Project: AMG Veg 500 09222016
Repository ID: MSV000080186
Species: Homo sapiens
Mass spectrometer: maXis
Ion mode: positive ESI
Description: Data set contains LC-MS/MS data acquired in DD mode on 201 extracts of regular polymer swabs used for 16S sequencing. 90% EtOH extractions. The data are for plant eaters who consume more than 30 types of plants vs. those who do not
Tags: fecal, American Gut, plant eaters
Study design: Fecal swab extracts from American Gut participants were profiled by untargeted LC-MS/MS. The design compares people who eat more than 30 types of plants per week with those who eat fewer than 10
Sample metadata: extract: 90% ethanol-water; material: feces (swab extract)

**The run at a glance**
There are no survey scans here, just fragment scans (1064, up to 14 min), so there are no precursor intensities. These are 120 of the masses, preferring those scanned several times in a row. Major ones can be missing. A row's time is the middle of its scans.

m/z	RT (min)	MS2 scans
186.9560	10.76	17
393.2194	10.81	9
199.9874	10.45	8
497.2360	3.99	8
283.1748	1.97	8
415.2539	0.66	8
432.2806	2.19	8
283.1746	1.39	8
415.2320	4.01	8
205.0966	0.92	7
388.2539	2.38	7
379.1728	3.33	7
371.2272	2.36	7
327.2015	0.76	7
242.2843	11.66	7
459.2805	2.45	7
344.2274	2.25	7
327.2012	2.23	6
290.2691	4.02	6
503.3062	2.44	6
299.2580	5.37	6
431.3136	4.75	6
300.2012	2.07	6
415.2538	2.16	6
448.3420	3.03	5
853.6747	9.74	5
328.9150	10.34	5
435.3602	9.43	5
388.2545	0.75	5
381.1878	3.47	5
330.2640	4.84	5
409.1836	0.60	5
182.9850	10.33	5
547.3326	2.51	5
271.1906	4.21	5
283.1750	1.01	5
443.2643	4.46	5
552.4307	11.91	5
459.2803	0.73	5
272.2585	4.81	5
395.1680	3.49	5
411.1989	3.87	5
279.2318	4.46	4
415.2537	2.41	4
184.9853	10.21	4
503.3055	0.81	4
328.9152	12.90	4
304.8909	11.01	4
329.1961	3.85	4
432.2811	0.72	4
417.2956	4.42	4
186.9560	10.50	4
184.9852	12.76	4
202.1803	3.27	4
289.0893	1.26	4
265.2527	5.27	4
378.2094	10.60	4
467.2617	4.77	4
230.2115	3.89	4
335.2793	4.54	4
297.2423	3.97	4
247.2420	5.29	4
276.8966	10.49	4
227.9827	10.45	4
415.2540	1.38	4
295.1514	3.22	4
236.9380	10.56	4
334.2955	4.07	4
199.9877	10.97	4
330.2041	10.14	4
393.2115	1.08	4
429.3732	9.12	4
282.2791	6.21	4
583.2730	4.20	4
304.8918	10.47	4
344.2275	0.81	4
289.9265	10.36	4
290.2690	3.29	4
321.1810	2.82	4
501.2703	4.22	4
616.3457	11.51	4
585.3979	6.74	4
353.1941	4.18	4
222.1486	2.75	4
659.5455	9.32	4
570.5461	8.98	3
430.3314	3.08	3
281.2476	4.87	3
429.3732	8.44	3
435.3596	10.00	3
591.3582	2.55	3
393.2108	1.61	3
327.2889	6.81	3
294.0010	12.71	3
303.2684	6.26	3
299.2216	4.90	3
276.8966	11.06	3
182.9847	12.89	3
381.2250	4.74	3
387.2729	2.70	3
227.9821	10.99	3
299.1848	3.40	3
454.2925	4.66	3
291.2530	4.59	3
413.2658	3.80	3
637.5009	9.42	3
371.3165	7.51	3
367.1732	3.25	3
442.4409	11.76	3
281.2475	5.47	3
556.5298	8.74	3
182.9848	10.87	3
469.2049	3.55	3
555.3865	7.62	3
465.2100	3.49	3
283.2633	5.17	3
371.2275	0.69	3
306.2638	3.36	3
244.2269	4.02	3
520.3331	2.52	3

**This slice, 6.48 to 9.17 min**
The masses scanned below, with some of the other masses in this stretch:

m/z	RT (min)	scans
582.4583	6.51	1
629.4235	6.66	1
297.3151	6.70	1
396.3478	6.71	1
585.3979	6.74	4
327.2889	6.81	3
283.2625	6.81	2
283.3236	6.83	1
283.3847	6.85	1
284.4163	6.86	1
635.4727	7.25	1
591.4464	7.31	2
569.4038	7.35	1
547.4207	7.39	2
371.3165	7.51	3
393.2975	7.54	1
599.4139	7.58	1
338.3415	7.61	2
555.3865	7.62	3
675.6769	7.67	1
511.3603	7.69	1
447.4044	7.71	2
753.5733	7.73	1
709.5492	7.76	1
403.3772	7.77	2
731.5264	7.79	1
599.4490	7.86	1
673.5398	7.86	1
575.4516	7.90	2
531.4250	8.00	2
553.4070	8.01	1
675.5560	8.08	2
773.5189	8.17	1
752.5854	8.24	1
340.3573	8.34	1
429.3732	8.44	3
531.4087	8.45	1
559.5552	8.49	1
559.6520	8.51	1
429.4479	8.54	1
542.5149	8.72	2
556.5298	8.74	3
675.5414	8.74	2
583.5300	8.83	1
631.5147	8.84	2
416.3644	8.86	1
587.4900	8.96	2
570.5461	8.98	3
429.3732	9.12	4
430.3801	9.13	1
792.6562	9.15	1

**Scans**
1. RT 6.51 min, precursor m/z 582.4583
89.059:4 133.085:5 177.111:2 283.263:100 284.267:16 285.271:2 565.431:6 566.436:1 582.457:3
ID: [M+NH4]+ of C30H60O9; probably CCCCCCCCCCCCCCCC(=O)OCCOCCOCCOCCOCCOCCOCCO or a near isomer. Estimated probability 0.75. Class: Fatty Acyls.
Annotated peaks:
  582.457 = C30H64NO9+ precursor
  565.431 = C30H61O9+ (loss of NH3)
  283.263 = C18H35O2+
  133.085 = C6H13O3+

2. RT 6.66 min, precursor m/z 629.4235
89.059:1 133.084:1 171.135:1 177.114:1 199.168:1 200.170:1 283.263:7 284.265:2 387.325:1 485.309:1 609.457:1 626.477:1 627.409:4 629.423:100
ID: Best ion formula, uncertain: C32H62NaO10+. This scan alone may not settle the call. Estimated probability 0.75.
Candidates for C32H62O10 [M+Na]+, with the chance of each:
  0.25 polysorbate 60, CCCCCCCCCCCCCCCCCC(=O)OCCOCC(OCCO)C1OCC(OCCO)C1OCCO
  0.75 not listed
Annotated peaks:
  629.423 = C32H62NaO10+ precursor
  283.263 = C18H35O2+
  199.168 = C12H23O2+
  133.084 = C6H13O3+
  89.059 = C4H9O2+

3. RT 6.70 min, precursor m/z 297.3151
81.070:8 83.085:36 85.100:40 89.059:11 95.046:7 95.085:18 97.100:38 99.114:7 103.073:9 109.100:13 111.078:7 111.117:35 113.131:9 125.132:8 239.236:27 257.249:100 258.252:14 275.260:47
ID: The ion is C20H41O+. Some main peaks are unassigned, so the spectrum may be mixed.

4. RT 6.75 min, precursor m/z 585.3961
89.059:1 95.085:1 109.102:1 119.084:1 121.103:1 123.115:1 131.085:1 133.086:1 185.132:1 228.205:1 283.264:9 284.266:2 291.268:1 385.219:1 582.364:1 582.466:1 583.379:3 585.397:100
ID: The ion is C30H58NaO9+. This scan alone may not settle the call.

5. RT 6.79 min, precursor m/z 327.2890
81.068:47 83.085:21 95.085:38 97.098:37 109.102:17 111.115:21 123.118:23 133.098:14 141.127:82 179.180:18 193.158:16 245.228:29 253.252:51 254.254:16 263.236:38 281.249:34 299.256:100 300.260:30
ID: Tentatively the lipid FA 18:1;O ethyl ester (C20H38O3, [M+H]+). This scan alone may not settle the call. Estimated probability 0.52.
Annotated peaks:
  299.256 = C18H35O3+ (loss of C2H4)
  263.236 = C18H31O+
  253.252 = C17H33O+ (loss of C3H6O2)
  141.127 = C9H17O+
  111.115 = C8H15+
  95.085 = C7H11+
  83.085 = C6H11+

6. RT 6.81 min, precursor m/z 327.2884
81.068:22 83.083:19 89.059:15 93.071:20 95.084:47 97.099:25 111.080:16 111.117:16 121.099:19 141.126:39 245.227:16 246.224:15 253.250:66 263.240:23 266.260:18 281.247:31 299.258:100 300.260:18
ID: Best ion formula, uncertain: C20H39O3+. This scan alone may not settle the call.

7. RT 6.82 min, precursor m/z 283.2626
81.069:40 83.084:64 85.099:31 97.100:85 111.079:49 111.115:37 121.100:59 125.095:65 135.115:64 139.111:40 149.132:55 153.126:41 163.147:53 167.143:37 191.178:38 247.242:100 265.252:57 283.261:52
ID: The ion is C18H35O2+. This scan alone may not settle the call. Estimated probability 0.97.
Annotated peaks:
  283.261 = C18H35O2+ precursor
  265.252 = C18H33O+ (loss of H2O)
  247.242 = C18H31+ (loss of 2 H2O)
  167.143 = C11H19O+
  149.132 = C11H17+
  139.111 = C9H15O+
  125.095 = C8H13O+
  121.100 = C9H13+
  111.079 = C7H11O+
  97.100 = C7H13+
  81.069 = C6H9+

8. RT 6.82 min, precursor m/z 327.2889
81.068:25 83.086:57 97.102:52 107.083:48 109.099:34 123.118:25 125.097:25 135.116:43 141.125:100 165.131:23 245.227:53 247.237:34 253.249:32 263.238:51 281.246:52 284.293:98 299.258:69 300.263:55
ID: Best ion formula, uncertain: C20H39O3+. Some main peaks are unassigned, so the spectrum may be mixed.

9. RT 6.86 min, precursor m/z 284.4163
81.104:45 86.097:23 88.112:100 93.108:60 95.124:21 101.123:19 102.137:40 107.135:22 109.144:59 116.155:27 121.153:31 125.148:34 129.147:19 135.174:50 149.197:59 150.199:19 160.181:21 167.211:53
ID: Not annotated.

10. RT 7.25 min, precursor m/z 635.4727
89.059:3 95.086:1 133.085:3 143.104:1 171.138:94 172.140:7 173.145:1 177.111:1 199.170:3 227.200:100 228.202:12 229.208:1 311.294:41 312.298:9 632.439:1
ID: [M+H]+ of C34H66O10; a weak lead is CCCCCCCCCCCC(=O)OCCOCCOCCOCCOCCOCCOCCOC(=O)CCCCCCC or something close to it. Estimated probability 0.68.
Annotated peaks:
  311.294 = C20H39O2+
  227.200 = C14H27O2+
  171.138 = C10H19O2+

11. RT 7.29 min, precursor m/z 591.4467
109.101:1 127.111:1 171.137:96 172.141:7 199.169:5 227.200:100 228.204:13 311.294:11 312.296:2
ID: [M+H]+ of C32H62O9; probably CCCCCCCCCCCC(=O)OCCOCCOCCOCCOCCOCCOC(=O)CCCCCCC or a near isomer. Estimated probability 0.73.
Annotated peaks:
  311.294 = C20H39O2+
  227.200 = C14H27O2+
  199.169 = C12H23O2+
  171.137 = C10H19O2+

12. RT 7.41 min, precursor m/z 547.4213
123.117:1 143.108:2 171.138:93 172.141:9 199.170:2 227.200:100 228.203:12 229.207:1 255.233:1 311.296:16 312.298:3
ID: [M+H]+ of C30H58O8; a weak lead is CCCCCCCCCCCC(=O)OCCOCCOCCOCCOCCOC(=O)CCCCCCC or something close to it. Estimated probability 0.70. Class: Glycerolipids.
Annotated peaks:
  227.200 = C14H27O2+
  171.138 = C10H19O2+

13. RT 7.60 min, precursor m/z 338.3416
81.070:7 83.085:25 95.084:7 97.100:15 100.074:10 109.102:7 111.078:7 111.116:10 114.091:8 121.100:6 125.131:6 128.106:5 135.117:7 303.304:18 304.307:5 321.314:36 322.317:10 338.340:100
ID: Tentatively the lipid FA 22:1 amide (C22H43NO, [M+H]+). Estimated probability 0.50.
Annotated peaks:
  338.340 = C22H44NO+ precursor
  321.314 = C22H41O+ (loss of NH3)
  303.304 = C22H39+ (loss of H2O + NH3)
  135.117 = C10H15+
  128.106 = C7H14NO+
  125.131 = C9H17+
  121.100 = C9H13+
  114.091 = C6H12NO+
  111.116 = C8H15+
  97.100 = C7H13+
  95.084 = C7H11+
  83.085 = C6H11+
  81.070 = C6H9+

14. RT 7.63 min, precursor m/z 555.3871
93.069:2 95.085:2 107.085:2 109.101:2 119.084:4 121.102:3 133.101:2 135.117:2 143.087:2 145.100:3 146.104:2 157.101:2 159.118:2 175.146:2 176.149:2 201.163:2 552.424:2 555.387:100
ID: Low-mass fragments fit 157.101 C12H13+, 145.100 C11H13+, 135.117 C10H15+, 133.101 C10H13+, 119.084 C9H11+, 109.101 C8H13+, 107.085 C8H11+, 95.085 C7H11+, 93.069 C7H9+.

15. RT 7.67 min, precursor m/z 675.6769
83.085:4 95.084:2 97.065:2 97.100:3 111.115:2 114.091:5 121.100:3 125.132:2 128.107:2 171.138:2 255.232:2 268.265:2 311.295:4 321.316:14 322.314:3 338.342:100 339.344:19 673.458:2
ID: Appears at about the same time as scan 13, and together they fit one molecule, C22H43NO, as [M+H]+ there and [2M+H]+ here. The ion is then C44H87N2O2+.

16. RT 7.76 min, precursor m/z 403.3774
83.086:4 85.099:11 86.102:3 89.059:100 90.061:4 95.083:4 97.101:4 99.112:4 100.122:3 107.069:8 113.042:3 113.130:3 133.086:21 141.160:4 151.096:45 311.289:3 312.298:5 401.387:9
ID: Likely formula C24H50O4 ([M+H]+, ion C24H51O4+). This scan alone may not settle the call. Estimated probability 0.87.
Candidates for C24H50O4 [M+H]+, with the chance of each:
  0.31 2-[2-(2-octadecoxyethoxy)ethoxy]ethanol, CCCCCCCCCCCCCCCCCCOCCOCCOCCO
  0.69 not listed
Annotated peaks:
  151.096 = C6H15O4+
  107.069 = C4H11O3+

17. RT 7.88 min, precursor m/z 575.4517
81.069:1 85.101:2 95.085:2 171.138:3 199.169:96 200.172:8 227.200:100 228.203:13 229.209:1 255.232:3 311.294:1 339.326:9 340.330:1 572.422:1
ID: [M+H]+ of C32H62O8; probably CCCCCCCCCCCC(=O)OCCOCCOCCOCCOCCOC(=O)CCCCCCCCC or a near isomer. Estimated probability 0.71. Class: Glycerolipids.
Annotated peaks:
  339.326 = C22H43O2+
  227.200 = C14H27O2+
  199.169 = C12H23O2+

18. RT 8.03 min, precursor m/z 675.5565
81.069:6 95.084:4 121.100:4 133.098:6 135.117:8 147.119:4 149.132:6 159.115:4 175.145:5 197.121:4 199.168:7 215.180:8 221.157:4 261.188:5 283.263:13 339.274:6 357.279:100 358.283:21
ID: Low-mass fragments fit 149.132 C11H17+, 81.069 C6H9+.

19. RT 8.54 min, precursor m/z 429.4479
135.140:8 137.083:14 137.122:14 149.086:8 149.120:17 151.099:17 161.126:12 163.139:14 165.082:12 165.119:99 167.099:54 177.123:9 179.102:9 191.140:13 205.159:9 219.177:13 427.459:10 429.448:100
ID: No annotation.

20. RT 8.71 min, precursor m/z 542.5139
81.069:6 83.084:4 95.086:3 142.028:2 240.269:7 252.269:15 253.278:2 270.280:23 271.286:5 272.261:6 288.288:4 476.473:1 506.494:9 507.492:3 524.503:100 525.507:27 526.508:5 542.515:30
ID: Best ion formula, uncertain: C33H68NO4+. The call may need more than this one scan. Estimated probability 0.73.
Annotated peaks:
  542.515 = C33H68NO4+ precursor
  524.503 = C33H66NO3+ (loss of H2O)
  288.288 = C17H38NO2+
  81.069 = C6H9+

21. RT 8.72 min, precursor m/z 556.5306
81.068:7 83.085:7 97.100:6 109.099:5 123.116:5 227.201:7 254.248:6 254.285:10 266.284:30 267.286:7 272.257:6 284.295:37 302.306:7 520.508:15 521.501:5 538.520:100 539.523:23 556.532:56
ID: Mass differences fit 2 H2O to 520.508. Low-mass fragments fit 83.085 C6H11+.

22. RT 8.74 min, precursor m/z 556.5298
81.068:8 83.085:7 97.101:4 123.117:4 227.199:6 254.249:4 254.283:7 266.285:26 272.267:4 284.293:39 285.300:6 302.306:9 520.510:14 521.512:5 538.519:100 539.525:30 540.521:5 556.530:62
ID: Probably Cer 34:0;O3, C34H69NO4, as [M+H]+. Estimated probability 0.85.
Annotated peaks:
  556.530 = C34H70NO4+ precursor
  538.519 = C34H68NO3+ (loss of H2O)
  284.293 = C18H38NO+
  254.283 = C17H36N+
  227.199 = C14H27O2+
  83.085 = C6H11+

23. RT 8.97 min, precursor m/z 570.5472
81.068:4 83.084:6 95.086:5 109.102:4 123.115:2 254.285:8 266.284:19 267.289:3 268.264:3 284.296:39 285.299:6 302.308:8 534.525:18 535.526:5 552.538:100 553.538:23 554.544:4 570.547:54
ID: Mass differences fit 2 H2O to 534.525. Low-mass fragments fit 95.086 C7H11+, 83.084 C6H11+.

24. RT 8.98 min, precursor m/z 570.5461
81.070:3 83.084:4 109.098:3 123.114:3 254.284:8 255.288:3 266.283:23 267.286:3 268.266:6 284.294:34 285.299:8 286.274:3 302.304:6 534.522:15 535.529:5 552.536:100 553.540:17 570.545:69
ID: The ion is C35H72NO4+.

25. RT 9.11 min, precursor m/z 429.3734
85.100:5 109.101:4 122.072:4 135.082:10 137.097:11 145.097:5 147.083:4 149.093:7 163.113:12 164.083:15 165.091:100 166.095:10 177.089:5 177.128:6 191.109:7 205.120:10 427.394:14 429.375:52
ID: Formula candidates: C29H49O2+, score 0.86. If C29H49O2+: fragment formulas: 177.128 C12H17O+, 177.089 C11H13O2+, 165.091 C10H13O2+, 109.101 C8H13+, 85.100 C6H13+.

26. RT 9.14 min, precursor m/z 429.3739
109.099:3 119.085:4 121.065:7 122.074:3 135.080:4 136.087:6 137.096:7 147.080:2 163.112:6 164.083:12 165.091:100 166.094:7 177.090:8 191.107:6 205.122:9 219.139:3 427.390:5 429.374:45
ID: Likely formula C29H48O2 ([M+H]+, ion C29H49O2+). Estimated probability 0.72. Class: Prenol lipids.
Annotated peaks:
  429.374 = C29H49O2+ precursor
  205.122 = C13H17O2+
  177.090 = C11H13O2+
  165.091 = C10H13O2+
  164.083 = C10H12O2+•
  163.112 = C11H15O+
  137.096 = C9H13O+
  121.065 = C8H9O+

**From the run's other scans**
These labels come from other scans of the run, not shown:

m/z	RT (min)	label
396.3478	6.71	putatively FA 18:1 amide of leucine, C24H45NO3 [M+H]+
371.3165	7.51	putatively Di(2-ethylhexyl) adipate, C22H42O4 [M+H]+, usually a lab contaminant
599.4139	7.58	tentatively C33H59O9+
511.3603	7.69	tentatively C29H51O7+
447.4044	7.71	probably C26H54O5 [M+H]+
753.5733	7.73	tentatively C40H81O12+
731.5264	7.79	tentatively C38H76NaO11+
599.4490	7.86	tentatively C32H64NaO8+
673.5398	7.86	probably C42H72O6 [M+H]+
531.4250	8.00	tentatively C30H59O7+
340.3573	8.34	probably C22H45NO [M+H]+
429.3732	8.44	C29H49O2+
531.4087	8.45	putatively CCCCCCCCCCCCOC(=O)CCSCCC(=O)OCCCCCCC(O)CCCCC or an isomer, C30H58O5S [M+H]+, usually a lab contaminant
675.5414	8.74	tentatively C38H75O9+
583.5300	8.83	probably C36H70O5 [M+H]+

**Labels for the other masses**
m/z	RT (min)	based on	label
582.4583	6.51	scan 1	likely CCCCCCCCCCCCCCCC(=O)OCCOCCOCCOCCOCCOCCOCCO or an isomer, C30H60O9 [M+NH4]+, usually a lab contaminant
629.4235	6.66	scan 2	tentatively C32H62NaO10+
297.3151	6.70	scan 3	probably C20H41O+ (the spectrum may be mixed)
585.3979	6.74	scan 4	probably C30H58NaO9+
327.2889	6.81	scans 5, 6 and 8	tentatively FA 18:1;O ethyl ester, C20H38O3 [M+H]+
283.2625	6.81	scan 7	probably C18H35O2+
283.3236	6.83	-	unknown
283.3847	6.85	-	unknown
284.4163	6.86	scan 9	unknown
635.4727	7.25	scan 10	tentatively CCCCCCCCCCCC(=O)OCCOCCOCCOCCOCCOCCOCCOC(=O)CCCCCCC or an isomer, C34H66O10 [M+H]+, usually a lab contaminant
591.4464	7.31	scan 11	likely CCCCCCCCCCCC(=O)OCCOCCOCCOCCOCCOCCOC(=O)CCCCCCC or an isomer, C32H62O9 [M+H]+, usually a lab contaminant
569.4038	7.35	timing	probably [M+Na]+ of the molecule that gives 547.4207 (tentatively CCCCCCCCCCCC(=O)OCCOCCOCCOCCOCCOC(=O)CCCCCCC or an isomer), usually a lab contaminant
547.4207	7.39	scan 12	tentatively CCCCCCCCCCCC(=O)OCCOCCOCCOCCOCCOC(=O)CCCCCCC or an isomer, C30H58O8 [M+H]+, usually a lab contaminant
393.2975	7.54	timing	probably [M+Na]+ of the molecule that gives 371.3165 (putatively Di(2-ethylhexyl) adipate), usually a lab contaminant
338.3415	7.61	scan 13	tentatively FA 22:1 amide, C22H43NO [M+H]+, usually a lab contaminant
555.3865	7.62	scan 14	unknown
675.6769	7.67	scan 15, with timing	probably [2M+H]+ of the molecule that gives 338.3415 (tentatively FA 22:1 amide), usually a lab contaminant
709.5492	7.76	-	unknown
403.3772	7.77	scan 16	probably C24H50O4 [M+H]+
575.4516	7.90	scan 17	likely CCCCCCCCCCCC(=O)OCCOCCOCCOCCOCCOC(=O)CCCCCCCCC or an isomer, C32H62O8 [M+H]+, usually a lab contaminant
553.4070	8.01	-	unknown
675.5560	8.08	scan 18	unknown
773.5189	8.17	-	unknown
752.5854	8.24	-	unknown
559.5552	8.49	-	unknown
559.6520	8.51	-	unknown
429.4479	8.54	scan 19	unknown
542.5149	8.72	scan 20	tentatively C33H68NO4+
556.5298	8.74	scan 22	likely Cer 34:0;O3, C34H69NO4 [M+H]+
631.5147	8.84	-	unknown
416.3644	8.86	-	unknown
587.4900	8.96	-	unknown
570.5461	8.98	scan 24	probably C35H72NO4+
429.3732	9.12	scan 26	probably C29H48O2 [M+H]+
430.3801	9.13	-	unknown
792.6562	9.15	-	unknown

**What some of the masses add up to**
- At 7.39 min, 2 masses probably come from one molecule, tentatively CCCCCCCCCCCC(=O)OCCOCCOCCOCCOCCOC(=O)CCCCCCC or an isomer (C30H58O8), usually a lab contaminant: 547.4207 [M+H]+ and 569.4038 [M+Na]+.
- At 7.51 min, 2 masses probably come from one molecule, putatively Di(2-ethylhexyl) adipate (C22H42O4), usually a lab contaminant: 371.3165 [M+H]+ and 393.2975 [M+Na]+.
- At 7.61 min, 2 masses probably come from one molecule, tentatively FA 22:1 amide (C22H43NO), usually a lab contaminant: 338.3415 [M+H]+ and 675.6769 [2M+H]+.